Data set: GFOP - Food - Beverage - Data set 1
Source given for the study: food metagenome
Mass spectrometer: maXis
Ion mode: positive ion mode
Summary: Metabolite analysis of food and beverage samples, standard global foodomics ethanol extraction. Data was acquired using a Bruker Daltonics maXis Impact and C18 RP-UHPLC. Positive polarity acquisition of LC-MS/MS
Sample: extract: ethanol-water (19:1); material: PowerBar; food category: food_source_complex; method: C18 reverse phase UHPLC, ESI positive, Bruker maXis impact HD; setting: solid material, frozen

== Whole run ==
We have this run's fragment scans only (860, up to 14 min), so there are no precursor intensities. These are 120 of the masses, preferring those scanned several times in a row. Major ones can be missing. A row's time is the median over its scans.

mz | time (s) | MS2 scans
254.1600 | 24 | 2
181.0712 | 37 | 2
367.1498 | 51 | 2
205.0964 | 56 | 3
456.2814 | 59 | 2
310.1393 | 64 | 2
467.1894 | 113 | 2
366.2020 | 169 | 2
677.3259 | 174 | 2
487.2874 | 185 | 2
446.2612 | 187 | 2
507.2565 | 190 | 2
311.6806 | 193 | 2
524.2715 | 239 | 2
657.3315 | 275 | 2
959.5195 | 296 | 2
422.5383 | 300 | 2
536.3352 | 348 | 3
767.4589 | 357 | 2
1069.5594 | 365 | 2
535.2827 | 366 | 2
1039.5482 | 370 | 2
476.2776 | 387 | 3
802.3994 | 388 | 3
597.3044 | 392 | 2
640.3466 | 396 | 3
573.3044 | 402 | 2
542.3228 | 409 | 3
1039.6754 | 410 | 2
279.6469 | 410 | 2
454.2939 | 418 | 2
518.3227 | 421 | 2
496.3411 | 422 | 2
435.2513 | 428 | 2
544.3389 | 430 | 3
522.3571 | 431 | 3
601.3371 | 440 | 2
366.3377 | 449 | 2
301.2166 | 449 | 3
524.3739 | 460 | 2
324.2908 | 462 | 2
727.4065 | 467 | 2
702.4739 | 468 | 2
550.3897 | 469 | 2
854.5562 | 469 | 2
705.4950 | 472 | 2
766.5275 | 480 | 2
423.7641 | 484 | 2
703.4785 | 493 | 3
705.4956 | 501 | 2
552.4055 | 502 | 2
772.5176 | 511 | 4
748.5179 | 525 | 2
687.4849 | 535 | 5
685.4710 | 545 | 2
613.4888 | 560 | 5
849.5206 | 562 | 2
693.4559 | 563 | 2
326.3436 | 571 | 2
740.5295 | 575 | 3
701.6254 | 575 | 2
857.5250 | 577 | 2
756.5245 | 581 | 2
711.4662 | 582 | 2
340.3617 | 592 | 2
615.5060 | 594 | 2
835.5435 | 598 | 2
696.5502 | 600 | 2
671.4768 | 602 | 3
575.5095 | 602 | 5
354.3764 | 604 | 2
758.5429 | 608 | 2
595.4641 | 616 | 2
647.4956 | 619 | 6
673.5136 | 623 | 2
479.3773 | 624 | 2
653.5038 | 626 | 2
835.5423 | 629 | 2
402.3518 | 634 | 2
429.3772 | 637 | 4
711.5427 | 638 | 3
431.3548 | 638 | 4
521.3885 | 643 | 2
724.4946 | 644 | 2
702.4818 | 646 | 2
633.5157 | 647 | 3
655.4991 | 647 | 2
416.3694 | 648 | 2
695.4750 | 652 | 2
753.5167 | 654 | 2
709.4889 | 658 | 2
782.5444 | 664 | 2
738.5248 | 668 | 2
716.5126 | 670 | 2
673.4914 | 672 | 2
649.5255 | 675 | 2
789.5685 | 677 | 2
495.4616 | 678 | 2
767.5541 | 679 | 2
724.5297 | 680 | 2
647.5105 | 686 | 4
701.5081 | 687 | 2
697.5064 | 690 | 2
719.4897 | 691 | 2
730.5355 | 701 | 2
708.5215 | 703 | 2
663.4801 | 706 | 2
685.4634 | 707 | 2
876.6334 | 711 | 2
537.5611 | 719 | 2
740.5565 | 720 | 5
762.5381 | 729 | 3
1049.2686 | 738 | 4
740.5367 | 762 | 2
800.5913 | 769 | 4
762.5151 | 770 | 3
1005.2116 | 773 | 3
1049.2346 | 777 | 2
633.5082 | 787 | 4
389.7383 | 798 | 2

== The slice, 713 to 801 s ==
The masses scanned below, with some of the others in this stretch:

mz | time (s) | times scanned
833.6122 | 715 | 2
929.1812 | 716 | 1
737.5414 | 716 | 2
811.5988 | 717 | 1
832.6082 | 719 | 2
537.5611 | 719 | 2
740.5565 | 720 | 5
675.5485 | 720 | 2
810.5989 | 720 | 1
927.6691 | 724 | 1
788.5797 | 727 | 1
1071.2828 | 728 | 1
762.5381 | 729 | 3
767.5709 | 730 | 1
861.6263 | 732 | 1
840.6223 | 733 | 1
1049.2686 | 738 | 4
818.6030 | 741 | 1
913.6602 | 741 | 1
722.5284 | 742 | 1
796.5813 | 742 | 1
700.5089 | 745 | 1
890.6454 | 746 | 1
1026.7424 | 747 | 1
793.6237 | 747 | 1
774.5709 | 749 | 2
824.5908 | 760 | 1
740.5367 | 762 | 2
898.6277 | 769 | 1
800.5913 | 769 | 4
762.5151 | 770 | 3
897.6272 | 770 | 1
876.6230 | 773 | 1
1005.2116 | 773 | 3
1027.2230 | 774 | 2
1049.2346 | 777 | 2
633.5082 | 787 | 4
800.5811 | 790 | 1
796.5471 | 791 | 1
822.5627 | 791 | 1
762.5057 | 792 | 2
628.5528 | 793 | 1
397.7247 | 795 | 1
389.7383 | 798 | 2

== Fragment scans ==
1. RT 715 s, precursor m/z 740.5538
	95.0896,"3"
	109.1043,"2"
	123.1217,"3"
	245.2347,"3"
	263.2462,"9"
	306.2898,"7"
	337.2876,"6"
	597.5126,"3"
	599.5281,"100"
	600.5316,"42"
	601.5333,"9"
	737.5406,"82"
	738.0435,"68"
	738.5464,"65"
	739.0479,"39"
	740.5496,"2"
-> Losses from the precursor: C2H8NO4P to 599.5281. Best ion formula, uncertain: C42H79NO7P+. A better scan would help confirm this.

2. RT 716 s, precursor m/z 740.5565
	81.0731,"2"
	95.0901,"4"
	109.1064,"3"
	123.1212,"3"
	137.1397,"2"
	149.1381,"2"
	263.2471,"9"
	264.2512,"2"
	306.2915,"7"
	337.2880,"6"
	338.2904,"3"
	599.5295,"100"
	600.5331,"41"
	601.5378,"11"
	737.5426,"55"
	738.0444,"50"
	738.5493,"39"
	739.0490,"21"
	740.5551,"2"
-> Losses from the precursor: C2H8NO4P to 599.5295. Best ion formula, uncertain: C42H79NO7P+. A better scan would help confirm this.

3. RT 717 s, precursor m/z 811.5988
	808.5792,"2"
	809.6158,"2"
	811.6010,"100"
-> Best ion formula, uncertain: C44H86NNaO8P+. What was isolated is the M+1 isotope of that ion.

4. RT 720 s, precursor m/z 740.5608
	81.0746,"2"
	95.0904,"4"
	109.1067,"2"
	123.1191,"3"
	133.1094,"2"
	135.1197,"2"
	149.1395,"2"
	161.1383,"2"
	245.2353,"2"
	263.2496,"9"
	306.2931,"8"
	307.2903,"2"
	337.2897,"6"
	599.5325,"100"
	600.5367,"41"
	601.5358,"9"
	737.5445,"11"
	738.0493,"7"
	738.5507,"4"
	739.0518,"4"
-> Best ion formula, uncertain: C42H79NO7P+.

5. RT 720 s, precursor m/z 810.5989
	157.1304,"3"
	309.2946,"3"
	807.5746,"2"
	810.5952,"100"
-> Best ion formula, uncertain: C46H85NO8P+.

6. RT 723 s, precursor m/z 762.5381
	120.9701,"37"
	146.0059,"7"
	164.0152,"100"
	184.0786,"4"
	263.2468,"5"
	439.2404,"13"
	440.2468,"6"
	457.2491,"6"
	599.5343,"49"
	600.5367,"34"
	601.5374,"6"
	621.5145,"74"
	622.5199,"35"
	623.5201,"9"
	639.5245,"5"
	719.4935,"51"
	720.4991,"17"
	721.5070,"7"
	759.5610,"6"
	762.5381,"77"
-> Losses from the precursor: C2H8NO4P to 621.5145. Best ion formula, uncertain: C42H78NNaO7P+. Class: Glycerophospholipids. This ion alone may not settle the call.

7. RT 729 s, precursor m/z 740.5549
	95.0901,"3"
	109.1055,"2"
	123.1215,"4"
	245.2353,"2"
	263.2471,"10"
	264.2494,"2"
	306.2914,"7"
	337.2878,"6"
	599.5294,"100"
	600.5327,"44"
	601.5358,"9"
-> Best ion formula, uncertain: C42H79NO7P+.

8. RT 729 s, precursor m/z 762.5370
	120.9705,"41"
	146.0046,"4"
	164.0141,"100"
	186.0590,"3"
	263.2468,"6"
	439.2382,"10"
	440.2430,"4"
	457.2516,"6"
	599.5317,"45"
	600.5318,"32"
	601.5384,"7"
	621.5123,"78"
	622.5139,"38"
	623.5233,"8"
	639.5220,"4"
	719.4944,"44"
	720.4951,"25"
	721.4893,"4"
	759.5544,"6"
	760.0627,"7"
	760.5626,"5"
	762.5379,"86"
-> Losses from the precursor: C2H8NO4P to 621.5123. Best ion formula, uncertain: C42H78NNaO7P+.

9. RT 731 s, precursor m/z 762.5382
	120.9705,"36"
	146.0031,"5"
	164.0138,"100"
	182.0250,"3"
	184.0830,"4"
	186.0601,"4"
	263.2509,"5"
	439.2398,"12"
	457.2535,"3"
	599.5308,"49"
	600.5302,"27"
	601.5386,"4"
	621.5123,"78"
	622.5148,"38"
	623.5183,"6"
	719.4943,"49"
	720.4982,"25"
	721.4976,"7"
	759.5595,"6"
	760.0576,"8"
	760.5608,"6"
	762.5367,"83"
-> Losses from the precursor: C2H8NO4P to 621.5123. Best ion formula, uncertain: C42H78NNaO7P+.

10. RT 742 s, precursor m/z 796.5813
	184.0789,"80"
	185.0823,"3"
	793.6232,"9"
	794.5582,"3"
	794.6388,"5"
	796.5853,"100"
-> Best ion formula, uncertain: C45H83NO8P+.

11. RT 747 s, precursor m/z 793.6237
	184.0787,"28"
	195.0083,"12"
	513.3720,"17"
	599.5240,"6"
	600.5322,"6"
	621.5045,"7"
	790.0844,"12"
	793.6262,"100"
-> Best ion formula, uncertain: C46H86N2O6P+.

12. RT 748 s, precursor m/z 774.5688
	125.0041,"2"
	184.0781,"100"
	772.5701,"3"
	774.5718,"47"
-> Best ion formula, uncertain: C42H81NO9P+.

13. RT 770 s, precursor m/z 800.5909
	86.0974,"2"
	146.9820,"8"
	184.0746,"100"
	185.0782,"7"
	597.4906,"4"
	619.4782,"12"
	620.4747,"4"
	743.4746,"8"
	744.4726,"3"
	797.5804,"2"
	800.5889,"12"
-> Lipid PC 36:3;O (C44H82NO9P, [M+H]+); chains and positions are not fixed.

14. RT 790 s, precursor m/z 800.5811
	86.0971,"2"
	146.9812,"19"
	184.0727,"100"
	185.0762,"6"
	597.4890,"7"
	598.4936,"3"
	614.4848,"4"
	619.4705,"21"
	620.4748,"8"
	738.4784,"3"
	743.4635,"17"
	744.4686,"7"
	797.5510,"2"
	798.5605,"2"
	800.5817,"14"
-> Lipid PC 36:3;O (C44H82NO9P, [M+H]+); chains and positions are not fixed.

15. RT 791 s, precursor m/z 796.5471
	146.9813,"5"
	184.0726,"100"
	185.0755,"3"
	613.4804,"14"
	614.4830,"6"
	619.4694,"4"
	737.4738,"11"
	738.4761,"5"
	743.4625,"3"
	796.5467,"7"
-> Losses from the precursor: C3H9N to 737.4738. Best ion formula, uncertain: C42H80NNaO9P+. Class: Glycerophospholipids.

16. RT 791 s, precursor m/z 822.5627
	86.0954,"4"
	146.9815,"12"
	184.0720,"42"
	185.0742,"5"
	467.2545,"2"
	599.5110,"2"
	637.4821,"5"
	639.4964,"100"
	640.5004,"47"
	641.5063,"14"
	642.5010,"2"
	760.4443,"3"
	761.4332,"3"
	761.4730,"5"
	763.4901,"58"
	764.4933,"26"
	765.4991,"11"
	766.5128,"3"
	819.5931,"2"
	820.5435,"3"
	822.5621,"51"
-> Comes out with scan 14, and the two masses fit one molecule, C44H82NO9P, as [M+H]+ there and [M+Na]+ here. So this ion is probably C44H82NNaO9P+.

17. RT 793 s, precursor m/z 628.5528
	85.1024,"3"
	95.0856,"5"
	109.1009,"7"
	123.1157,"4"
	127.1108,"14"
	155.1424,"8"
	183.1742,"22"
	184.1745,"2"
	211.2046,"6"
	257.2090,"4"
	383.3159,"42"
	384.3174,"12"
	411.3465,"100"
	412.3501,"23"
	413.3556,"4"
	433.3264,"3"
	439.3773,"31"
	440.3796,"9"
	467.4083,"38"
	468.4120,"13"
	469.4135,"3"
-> Peaks explained: 411.3465 C25H47O4+, 383.3159 C23H43O4+. C37H74NO6+; most likely C37H70O6 as [M+NH4]+. No structure assigned. Class: Glycerolipids.

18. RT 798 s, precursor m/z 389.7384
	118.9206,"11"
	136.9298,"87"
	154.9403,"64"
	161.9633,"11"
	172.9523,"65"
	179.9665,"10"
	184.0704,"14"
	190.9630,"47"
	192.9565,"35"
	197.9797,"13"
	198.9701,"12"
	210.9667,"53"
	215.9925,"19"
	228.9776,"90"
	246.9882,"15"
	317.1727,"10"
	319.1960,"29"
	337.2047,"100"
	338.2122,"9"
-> Likely inorganic or metal-containing ion.

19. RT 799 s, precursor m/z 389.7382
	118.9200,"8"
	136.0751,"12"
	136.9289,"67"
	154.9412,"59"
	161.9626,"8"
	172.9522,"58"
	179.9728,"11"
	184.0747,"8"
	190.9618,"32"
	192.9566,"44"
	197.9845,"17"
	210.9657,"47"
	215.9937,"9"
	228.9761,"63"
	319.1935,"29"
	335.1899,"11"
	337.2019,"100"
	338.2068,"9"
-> Likely inorganic or metal-containing ion.

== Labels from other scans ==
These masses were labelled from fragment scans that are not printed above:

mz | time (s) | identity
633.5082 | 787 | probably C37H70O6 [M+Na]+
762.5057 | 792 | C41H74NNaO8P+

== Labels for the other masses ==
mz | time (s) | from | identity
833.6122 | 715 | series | likely a PEG-type polymer or detergent, one of a series with steps of C2H4O
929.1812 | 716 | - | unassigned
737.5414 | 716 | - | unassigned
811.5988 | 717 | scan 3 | perhaps an isotope peak of C44H86NNaO8P+, in a PEG-type series, so probably a contaminant
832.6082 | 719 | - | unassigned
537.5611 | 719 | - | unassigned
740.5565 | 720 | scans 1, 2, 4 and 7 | tentatively C42H79NO7P+
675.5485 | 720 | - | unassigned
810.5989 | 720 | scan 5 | tentatively C46H85NO8P+
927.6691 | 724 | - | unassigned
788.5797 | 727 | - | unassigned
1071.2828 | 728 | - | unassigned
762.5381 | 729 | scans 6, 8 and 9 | tentatively C42H78NNaO7P+
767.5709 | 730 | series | likely a PEG-type polymer or detergent, one of a series with steps of C2H4O
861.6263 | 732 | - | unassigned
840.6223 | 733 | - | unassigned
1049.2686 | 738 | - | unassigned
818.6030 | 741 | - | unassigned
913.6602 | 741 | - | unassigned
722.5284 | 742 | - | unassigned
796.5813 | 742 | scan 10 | tentatively C45H83NO8P+
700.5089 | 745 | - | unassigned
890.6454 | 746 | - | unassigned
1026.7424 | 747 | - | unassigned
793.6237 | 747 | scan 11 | tentatively C46H86N2O6P+
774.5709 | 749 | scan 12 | tentatively C42H81NO9P+
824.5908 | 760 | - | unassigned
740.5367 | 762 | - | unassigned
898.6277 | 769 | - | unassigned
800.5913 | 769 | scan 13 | PC 36:3;O, C44H82NO9P [M+H]+
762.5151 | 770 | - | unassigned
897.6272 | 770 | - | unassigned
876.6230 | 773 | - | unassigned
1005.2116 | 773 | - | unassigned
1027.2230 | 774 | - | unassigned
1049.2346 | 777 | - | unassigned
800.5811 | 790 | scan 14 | PC 36:3;O, C44H82NO9P [M+H]+
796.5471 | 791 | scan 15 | tentatively C42H80NNaO9P+
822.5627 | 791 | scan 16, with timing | probably [M+Na]+ of the molecule that gives 800.5811 (PC 36:3;O)
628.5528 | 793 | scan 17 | probably C37H70O6 [M+NH4]+
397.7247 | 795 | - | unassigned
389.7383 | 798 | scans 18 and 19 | probably an inorganic or metal-containing ion

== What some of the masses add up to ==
- At 790 s, 2 masses probably come from one molecule, PC 36:3;O (C44H82NO9P): 800.5811 [M+H]+ and 822.5627 [M+Na]+.